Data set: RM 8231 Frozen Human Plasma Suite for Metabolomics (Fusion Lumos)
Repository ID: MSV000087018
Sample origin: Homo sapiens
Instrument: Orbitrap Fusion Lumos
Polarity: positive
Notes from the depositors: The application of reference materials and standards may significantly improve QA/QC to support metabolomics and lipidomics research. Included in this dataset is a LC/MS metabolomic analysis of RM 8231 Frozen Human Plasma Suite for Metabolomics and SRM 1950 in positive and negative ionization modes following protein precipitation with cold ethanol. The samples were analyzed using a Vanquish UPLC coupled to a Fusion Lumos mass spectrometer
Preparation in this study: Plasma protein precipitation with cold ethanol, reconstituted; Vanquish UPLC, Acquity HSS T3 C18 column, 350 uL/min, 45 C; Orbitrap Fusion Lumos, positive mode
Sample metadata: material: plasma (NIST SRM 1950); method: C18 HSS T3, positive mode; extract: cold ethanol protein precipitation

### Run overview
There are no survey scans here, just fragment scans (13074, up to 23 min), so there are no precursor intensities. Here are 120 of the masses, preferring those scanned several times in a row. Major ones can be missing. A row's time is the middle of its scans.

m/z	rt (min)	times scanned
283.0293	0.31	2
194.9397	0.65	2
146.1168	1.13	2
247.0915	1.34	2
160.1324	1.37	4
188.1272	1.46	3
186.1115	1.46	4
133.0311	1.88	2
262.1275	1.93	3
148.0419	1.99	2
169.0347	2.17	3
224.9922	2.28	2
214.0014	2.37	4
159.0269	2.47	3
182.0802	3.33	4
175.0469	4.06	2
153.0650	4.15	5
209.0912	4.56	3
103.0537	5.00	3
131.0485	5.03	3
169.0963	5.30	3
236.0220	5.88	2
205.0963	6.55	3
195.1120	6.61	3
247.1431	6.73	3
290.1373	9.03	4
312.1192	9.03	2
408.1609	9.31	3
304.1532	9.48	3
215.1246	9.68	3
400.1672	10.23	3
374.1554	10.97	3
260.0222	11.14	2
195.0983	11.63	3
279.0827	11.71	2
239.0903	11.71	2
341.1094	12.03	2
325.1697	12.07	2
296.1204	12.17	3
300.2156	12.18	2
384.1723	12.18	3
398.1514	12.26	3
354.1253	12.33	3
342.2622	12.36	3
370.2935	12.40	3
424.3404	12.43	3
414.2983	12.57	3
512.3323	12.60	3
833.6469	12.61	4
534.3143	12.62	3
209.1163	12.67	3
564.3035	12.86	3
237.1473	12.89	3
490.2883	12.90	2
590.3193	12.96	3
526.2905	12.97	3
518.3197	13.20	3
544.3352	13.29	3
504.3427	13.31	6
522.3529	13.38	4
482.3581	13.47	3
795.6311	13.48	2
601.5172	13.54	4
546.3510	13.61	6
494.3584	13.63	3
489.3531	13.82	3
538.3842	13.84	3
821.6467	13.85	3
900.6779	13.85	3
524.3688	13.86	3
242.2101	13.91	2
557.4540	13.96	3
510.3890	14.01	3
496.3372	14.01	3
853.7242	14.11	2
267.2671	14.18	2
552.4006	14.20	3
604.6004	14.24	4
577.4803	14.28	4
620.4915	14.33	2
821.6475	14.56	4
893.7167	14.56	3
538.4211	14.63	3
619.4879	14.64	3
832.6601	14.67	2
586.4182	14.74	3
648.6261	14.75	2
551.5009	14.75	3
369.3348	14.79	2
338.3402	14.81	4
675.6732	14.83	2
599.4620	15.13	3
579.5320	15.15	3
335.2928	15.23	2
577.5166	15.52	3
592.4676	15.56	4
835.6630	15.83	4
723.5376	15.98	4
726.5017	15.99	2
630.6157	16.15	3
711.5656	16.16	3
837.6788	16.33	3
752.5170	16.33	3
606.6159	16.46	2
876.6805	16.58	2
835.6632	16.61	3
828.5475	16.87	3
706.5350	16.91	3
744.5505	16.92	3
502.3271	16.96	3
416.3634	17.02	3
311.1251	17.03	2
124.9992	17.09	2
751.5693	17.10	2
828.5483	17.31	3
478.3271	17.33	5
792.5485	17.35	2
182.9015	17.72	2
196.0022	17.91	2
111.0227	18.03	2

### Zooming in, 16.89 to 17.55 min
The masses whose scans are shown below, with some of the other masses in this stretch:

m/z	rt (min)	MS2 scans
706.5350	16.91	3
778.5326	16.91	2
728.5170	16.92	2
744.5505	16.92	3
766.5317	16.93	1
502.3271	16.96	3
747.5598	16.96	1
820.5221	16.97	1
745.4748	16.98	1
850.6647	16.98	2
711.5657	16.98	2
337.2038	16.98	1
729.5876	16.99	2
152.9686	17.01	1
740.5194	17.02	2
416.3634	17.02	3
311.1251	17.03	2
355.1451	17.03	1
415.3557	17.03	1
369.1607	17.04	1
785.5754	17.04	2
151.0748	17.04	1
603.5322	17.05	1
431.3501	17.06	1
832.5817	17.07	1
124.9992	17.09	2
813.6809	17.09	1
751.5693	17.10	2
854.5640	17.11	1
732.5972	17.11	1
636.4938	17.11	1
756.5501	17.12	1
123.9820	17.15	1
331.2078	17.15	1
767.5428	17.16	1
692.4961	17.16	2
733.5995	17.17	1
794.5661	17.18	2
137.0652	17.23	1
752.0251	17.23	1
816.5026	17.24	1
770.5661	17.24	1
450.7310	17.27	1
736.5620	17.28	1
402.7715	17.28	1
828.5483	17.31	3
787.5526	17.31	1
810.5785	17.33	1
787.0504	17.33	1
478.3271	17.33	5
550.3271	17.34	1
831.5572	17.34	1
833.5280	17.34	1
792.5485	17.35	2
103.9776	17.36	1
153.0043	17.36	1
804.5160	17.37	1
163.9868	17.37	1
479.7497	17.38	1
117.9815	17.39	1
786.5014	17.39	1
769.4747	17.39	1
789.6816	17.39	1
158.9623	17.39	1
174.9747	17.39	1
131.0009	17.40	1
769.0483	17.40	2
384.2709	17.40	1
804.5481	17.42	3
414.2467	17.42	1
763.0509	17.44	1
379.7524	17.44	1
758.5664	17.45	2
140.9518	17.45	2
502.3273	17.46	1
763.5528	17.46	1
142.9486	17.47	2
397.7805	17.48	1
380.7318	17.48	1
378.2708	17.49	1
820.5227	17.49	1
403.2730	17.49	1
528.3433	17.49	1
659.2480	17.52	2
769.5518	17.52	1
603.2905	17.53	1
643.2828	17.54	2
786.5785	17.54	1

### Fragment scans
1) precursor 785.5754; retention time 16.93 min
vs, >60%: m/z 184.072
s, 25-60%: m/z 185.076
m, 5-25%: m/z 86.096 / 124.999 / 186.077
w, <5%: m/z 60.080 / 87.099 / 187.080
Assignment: Best ion formula, uncertain: C43H82N2O8P+. This ion alone may not settle the call.
Fragment ions: 86.096 C5H12N+ | 124.999 C2H6O4P+ | 184.072 C5H15NO4P+

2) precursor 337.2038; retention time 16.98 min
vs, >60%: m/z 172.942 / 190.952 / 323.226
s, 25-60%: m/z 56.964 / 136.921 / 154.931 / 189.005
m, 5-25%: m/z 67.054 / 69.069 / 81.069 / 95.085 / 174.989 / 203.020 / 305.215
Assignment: Fragments with one fitting formula: 95.085 C7H11+, 81.069 C6H9+, 69.069 C5H9+, 67.054 C5H7+. No formula scored well. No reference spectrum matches.

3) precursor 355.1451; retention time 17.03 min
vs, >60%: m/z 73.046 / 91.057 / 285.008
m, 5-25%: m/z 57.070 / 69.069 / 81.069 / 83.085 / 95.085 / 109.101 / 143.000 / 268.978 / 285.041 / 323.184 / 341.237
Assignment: Likely siloxane background ion.

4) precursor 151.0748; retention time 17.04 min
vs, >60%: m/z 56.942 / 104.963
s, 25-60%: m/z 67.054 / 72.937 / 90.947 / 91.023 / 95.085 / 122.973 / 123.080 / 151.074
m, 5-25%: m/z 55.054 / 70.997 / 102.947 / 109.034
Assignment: The ion is C9H11O2+. Some main peaks are unassigned, so the spectrum may be mixed.

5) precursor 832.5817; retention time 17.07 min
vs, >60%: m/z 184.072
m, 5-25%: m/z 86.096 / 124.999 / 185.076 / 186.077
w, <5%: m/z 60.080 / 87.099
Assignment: [M+H]+ of PC 40:7, C48H82NO8P (rule-based lipid annotation).
Fragment ions: 86.096 C5H12N+ | 124.999 C2H6O4P+ | 184.072 C5H15NO4P+

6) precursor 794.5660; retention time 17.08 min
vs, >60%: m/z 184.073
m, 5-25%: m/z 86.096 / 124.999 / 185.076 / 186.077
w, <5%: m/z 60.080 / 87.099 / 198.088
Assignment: Best ion formula, uncertain: C45H81NO8P+.
Fragment ions: 86.096 C5H12N+ | 124.999 C2H6O4P+ | 184.073 C5H15NO4P+

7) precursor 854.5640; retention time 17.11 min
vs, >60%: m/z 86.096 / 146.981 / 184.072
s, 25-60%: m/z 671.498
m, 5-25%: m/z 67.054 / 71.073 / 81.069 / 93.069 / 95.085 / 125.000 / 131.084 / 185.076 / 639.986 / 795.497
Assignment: Elutes with scan 5, and together they fit one molecule, C48H82NO8P, as [M+H]+ there and [M+Na]+ here. Likely the lipid PC 40:7 (C48H82NO8P, [M+Na]+). This ion alone may not settle the call.
Fragment ions: 67.054 C5H7+ | 81.069 C6H9+ | 86.096 C5H12N+ | 93.069 C7H9+ | 95.085 C7H11+ | 131.084 C10H11+ | 146.981 C2H5NaO4P+

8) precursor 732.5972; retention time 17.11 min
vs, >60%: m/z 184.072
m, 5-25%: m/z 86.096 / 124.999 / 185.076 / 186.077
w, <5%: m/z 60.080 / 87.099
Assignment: Best ion formula, uncertain: C40H83N3O6P+. This ion alone may not settle the call.
Fragment ions: 86.096 C5H12N+ | 124.999 C2H6O4P+ | 184.072 C5H15NO4P+

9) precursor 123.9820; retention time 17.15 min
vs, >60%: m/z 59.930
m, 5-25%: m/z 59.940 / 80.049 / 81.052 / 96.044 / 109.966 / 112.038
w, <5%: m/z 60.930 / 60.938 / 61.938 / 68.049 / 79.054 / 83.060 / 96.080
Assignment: No formula scored well. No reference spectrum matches.

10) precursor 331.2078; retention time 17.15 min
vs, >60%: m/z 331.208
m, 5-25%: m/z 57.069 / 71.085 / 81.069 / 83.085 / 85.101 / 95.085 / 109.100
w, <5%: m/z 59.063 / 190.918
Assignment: Tentative formulas, best first: C21H31OS+, score 0.61; C15H32NaO6+, score 0.30. Under C21H31OS+: fragments: 109.100 C8H13+, 95.085 C7H11+, 85.101 C6H13+, 83.085 C6H11+, 81.069 C6H9+, 71.085 C5H11+, 57.069 C4H9+. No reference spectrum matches.

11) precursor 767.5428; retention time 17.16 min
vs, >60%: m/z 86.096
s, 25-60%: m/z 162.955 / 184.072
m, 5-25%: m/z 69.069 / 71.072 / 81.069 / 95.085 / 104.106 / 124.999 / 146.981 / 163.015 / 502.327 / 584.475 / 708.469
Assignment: Tentatively the lipid SM 36:2;O2 (C41H81N2O6P, [M+K]+).
Fragment ions: 69.069 C5H9+ | 81.069 C6H9+ | 86.096 C5H12N+ | 95.085 C7H11+ | 104.106 C5H14NO+ | 162.955 C2H5KO4P+ | 708.469 C38H72KNO6P+ (loss of C3H9N)

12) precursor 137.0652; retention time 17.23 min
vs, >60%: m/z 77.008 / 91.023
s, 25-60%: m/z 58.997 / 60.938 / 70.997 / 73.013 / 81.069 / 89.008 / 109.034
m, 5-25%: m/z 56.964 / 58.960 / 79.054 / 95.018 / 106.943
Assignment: Precursor loses C2H4 to 109.034, C3H6 to 95.018, C2H6O to 91.023. No formula scored well. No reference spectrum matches.

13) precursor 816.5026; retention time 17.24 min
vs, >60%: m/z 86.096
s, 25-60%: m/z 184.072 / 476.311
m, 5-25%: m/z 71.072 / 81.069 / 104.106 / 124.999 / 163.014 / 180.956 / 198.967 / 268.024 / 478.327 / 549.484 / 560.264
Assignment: Fragments with one fitting formula: 104.106 C5H14NO+, 86.096 C5H12N+, 81.069 C6H9+. Often a marker: 104.106 (choline); isomers are possible. No formula scored well. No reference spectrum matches.

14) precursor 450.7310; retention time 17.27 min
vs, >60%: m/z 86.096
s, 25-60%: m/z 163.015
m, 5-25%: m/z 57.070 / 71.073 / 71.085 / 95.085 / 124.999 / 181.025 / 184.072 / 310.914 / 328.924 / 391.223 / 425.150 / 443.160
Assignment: Fragments with one fitting formula: 95.085 C7H11+, 86.096 C5H12N+, 71.085 C5H11+, 57.070 C4H9+. No formula scored well. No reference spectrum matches.

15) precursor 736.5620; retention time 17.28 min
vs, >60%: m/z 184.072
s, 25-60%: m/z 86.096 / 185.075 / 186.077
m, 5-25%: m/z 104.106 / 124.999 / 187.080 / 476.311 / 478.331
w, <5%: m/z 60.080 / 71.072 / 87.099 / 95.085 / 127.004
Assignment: Fragments with one fitting formula: 104.106 C5H14NO+, 86.096 C5H12N+. No formula scored well. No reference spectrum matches.

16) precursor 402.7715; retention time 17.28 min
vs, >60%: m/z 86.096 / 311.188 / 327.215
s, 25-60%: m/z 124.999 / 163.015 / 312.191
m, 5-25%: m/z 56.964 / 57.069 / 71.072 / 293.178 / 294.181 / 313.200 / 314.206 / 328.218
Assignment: Fragments with one fitting formula: 86.096 C5H12N+, 57.069 C4H9+. No formula scored well. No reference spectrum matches.

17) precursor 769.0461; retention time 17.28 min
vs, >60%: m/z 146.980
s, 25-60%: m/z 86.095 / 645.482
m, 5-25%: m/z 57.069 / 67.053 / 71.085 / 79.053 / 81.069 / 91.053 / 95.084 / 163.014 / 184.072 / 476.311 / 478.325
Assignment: Fragments with one fitting formula: 95.084 C7H11+, 91.053 C7H7+, 86.095 C5H12N+, 81.069 C6H9+, 79.053 C6H7+, 71.085 C5H11+, 67.053 C5H7+, 57.069 C4H9+. No formula scored well. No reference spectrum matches.

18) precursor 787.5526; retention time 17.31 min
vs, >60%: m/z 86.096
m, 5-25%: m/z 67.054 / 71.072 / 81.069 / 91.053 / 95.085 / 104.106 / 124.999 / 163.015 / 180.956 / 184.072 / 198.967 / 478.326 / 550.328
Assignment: Fragments with one fitting formula: 104.106 C5H14NO+, 95.085 C7H11+, 91.053 C7H7+, 86.096 C5H12N+, 81.069 C6H9+, 67.054 C5H7+. Often a marker: 104.106 (choline); isomers are possible. No formula scored well. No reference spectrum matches.

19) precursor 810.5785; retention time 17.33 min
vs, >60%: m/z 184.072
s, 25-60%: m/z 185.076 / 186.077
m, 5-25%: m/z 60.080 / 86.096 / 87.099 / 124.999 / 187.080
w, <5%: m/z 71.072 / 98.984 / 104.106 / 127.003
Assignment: Fragments with one fitting formula: 86.096 C5H12N+, 60.080 C3H10N+. No formula scored well. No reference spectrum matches.

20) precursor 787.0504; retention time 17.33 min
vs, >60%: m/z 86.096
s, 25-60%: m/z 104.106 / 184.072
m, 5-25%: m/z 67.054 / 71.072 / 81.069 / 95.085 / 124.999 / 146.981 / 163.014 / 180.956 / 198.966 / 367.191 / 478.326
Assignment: Fragments with one fitting formula: 104.106 C5H14NO+, 95.085 C7H11+, 86.096 C5H12N+, 81.069 C6H9+, 67.054 C5H7+. Often a marker: 104.106 (choline); isomers are possible. No formula scored well. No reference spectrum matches.

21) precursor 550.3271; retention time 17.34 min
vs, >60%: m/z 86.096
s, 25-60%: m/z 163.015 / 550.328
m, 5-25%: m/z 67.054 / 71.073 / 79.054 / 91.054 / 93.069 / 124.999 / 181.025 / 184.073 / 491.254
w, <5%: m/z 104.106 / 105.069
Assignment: Best ion formula, uncertain: C30H49NO6P+.
Fragment ions: 67.054 C5H7+ | 79.054 C6H7+ | 86.096 C5H12N+ | 91.054 C7H7+ | 93.069 C7H9+ | 104.106 C5H14NO+ | 124.999 C2H6O4P+ | 163.015 C5H8O4P+ | 181.025 C5H10O5P+ | 184.073 C5H15NO4P+ | 550.328 C30H49NO6P+ precursor
Structure candidates for C30H49NO6P [M]+, most likely first: CCC=CCC=CCC=CCC=CCC=CCC=CCCC(=O)OCC1COP(=O)(OCC[N+](C)(C)C)O1 (in silico) (9%) | something else (91%)

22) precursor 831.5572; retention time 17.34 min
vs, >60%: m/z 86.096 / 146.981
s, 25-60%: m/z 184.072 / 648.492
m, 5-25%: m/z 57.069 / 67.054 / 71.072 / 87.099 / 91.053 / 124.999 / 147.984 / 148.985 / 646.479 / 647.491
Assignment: Fragments with one fitting formula: 91.053 C7H7+, 86.096 C5H12N+, 67.054 C5H7+, 57.069 C4H9+. No formula scored well. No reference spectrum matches.

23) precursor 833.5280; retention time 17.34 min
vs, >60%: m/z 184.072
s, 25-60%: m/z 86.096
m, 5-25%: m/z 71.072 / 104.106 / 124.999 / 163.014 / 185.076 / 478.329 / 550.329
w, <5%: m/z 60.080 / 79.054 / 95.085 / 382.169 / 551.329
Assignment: Fragments with one fitting formula: 104.106 C5H14NO+, 86.096 C5H12N+. No formula scored well. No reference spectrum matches.

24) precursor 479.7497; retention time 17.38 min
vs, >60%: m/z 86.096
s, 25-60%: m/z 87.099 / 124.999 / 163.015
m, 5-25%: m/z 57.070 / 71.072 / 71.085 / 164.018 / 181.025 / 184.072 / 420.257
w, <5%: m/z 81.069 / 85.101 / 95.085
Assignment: Fragments with one fitting formula: 86.096 C5H12N+, 71.085 C5H11+, 57.070 C4H9+. No formula scored well. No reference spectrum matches.

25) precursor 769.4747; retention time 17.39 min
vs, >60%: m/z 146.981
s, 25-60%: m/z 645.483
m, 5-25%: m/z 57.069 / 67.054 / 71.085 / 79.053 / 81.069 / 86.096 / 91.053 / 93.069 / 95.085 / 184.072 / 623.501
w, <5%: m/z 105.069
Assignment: Best ion formula, uncertain: C43H71NaO8P+. This ion alone may not settle the call.
Fragment ions: 57.069 C4H9+ | 67.054 C5H7+ | 71.085 C5H11+ | 79.053 C6H7+ | 81.069 C6H9+ | 91.053 C7H7+ | 93.069 C7H9+ | 95.085 C7H11+ | 105.069 C8H9+ | 146.981 C2H5NaO4P+ | 623.501 C41H67O4+ (loss of C2H4NaO4P) | 645.483 C41H66NaO4+ (loss of C2H5O4P)

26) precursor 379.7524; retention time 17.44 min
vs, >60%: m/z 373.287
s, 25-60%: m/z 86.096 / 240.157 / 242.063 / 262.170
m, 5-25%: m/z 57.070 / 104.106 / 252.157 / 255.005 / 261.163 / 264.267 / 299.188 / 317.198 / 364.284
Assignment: Fragments with one fitting formula: 104.106 C5H14NO+, 86.096 C5H12N+, 57.070 C4H9+. No formula scored well. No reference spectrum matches.

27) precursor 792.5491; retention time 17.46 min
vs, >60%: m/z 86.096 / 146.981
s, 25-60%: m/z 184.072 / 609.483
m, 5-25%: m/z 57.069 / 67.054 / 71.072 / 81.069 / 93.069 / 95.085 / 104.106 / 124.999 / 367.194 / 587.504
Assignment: Best ion formula, uncertain: C43H80NNaO8P+. Class: Glycerophospholipids.
Fragment ions: 57.069 C4H9+ | 67.054 C5H7+ | 81.069 C6H9+ | 86.096 C5H12N+ | 93.069 C7H9+ | 95.085 C7H11+ | 104.106 C5H14NO+ | 146.981 C2H5NaO4P+

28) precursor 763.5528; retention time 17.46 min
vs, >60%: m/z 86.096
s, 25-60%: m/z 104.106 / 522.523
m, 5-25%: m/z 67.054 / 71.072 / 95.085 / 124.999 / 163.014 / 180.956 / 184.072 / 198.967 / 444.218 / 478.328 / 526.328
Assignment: Fragments with one fitting formula: 104.106 C5H14NO+, 95.085 C7H11+, 86.096 C5H12N+, 67.054 C5H7+. Often a marker: 104.106 (choline); isomers are possible. No formula scored well. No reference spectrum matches.

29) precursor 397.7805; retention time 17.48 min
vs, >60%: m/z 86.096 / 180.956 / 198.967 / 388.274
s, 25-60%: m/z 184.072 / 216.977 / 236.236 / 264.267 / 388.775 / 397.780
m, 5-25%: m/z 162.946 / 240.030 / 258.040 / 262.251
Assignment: Fragments with one fitting formula: 86.096 C5H12N+. No formula scored well. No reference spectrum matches.

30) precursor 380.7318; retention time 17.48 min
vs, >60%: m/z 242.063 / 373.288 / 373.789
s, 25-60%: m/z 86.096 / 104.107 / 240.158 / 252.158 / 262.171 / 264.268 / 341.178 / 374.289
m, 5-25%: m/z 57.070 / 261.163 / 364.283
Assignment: Fragments with one fitting formula: 104.107 C5H14NO+, 86.096 C5H12N+, 57.070 C4H9+. Often a marker: 104.107 (choline); isomers are possible. No formula scored well. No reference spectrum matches.

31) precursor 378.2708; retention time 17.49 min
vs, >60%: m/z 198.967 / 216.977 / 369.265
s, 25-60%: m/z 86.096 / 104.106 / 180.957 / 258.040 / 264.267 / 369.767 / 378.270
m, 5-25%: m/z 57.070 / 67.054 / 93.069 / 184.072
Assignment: Fragments with one fitting formula: 104.106 C5H14NO+, 93.069 C7H9+, 86.096 C5H12N+, 67.054 C5H7+, 57.070 C4H9+. Often a marker: 104.106 (choline); isomers are possible. No formula scored well. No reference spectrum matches.

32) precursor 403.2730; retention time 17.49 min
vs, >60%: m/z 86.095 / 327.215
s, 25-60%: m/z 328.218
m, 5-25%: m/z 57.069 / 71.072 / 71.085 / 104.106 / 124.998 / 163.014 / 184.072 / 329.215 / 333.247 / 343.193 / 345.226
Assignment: Fragments with one fitting formula: 104.106 C5H14NO+, 86.095 C5H12N+, 71.085 C5H11+, 57.069 C4H9+. No formula scored well. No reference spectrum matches.

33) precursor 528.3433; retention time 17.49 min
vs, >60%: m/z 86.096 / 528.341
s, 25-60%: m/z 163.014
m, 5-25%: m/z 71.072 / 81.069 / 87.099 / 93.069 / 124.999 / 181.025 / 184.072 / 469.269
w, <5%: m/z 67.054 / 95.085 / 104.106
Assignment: Best ion formula, uncertain: C28H51NO6P+. Class: Glycerophospholipids.
Fragment ions: 67.054 C5H7+ | 81.069 C6H9+ | 86.096 C5H12N+ | 93.069 C7H9+ | 95.085 C7H11+ | 104.106 C5H14NO+ | 124.999 C2H6O4P+ | 163.014 C5H8O4P+ | 181.025 C5H10O5P+ | 184.072 C5H15NO4P+ | 469.269 C25H42O6P+ (loss of C3H9N) | 528.341 C28H51NO6P+ precursor

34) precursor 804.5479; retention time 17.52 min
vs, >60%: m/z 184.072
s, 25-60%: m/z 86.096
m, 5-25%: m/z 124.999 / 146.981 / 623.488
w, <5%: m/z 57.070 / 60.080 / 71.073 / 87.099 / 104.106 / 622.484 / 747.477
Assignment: Best ion formula, uncertain: C44H80NNaO8P+. Class: Glycerophospholipids.
Fragment ions: 86.096 C5H12N+ | 146.981 C2H5NaO4P+

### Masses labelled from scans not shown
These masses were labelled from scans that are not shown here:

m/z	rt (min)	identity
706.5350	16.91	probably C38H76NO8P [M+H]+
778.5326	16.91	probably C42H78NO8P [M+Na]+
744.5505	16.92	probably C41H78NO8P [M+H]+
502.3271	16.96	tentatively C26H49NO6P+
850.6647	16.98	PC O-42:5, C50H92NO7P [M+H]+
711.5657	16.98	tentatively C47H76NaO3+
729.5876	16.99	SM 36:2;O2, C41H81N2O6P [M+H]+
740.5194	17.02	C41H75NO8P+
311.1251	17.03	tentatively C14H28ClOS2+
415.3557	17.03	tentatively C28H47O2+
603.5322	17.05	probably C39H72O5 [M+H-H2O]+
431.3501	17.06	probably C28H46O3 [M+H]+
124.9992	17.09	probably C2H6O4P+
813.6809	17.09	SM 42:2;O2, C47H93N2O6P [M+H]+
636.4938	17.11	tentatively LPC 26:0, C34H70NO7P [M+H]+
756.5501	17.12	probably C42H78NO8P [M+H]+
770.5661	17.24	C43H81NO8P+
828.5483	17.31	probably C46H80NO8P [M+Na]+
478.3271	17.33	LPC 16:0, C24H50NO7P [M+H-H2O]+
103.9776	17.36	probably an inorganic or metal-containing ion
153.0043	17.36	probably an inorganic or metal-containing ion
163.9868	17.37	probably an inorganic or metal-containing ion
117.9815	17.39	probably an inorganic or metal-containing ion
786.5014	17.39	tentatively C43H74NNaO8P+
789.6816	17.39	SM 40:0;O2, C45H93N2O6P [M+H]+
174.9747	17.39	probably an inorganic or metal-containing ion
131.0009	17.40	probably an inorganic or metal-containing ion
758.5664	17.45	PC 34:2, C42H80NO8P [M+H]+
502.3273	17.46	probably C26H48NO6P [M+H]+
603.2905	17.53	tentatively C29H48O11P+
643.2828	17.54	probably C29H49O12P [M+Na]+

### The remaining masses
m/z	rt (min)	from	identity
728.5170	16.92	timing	probably [M+Na]+ of the molecule that gives 706.5350 (C38H76NO8P)
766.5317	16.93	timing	probably [M+Na]+ of the molecule that gives 744.5505 (C41H78NO8P)
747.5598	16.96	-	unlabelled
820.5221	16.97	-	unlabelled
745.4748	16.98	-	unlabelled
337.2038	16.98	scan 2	unlabelled
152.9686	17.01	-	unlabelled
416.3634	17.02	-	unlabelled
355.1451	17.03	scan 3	probably a siloxane background ion
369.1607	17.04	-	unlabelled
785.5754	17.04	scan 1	tentatively C43H82N2O8P+
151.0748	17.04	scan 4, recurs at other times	probably C9H11O2+ (the spectrum may be mixed) (perhaps background, or a peak's tail)
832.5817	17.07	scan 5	PC 40:7, C48H82NO8P [M+H]+
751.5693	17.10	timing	probably [M+Na]+ of the molecule that gives 767.5428 (tentatively SM 36:2;O2)
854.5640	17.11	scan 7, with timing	probably [M+Na]+ of the molecule that gives 832.5817 (PC 40:7)
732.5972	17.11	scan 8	tentatively C40H83N3O6P+
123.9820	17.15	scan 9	unlabelled
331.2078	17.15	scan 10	unlabelled
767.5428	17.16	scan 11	tentatively SM 36:2;O2, C41H81N2O6P [M+K]+
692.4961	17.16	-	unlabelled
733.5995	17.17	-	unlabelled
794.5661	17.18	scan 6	tentatively C45H81NO8P+
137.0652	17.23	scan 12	unlabelled
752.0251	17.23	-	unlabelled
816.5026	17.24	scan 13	unlabelled
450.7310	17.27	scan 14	unlabelled
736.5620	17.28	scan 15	unlabelled
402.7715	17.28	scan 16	unlabelled
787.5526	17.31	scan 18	unlabelled
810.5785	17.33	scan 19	unlabelled
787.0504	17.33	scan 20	unlabelled
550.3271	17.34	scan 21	tentatively C30H49NO6P+
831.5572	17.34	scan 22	unlabelled
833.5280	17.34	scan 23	unlabelled
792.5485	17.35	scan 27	tentatively C43H80NNaO8P+
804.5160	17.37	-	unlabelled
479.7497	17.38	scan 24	unlabelled
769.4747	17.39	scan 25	tentatively C43H71NaO8P+
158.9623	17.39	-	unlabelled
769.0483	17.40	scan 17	unlabelled
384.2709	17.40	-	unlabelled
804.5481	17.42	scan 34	tentatively C44H80NNaO8P+
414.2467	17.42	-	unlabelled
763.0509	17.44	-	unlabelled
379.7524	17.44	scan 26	unlabelled
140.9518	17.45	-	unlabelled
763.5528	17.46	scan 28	unlabelled
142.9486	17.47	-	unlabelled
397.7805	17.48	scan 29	unlabelled
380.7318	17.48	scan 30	unlabelled
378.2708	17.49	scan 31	unlabelled
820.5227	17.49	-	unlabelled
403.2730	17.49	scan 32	unlabelled
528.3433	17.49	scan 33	tentatively C28H51NO6P+
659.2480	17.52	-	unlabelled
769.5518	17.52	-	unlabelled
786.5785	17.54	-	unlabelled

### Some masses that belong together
- At 16.91 min, 2 masses probably come from one molecule, C38H76NO8P: 706.5350 [M+H]+ and 728.5170 [M+Na]+.
- At 16.92 min, 2 masses probably come from one molecule, C41H78NO8P: 744.5505 [M+H]+ and 766.5317 [M+Na]+.
- At 17.07 min, 2 masses probably come from one molecule, PC 40:7 (C48H82NO8P): 832.5817 [M+H]+ and 854.5640 [M+Na]+.
- At 17.16 min, 2 masses probably come from one molecule, tentatively SM 36:2;O2 (C41H81N2O6P): 767.5428 [M+K]+ and 751.5693 [M+Na]+.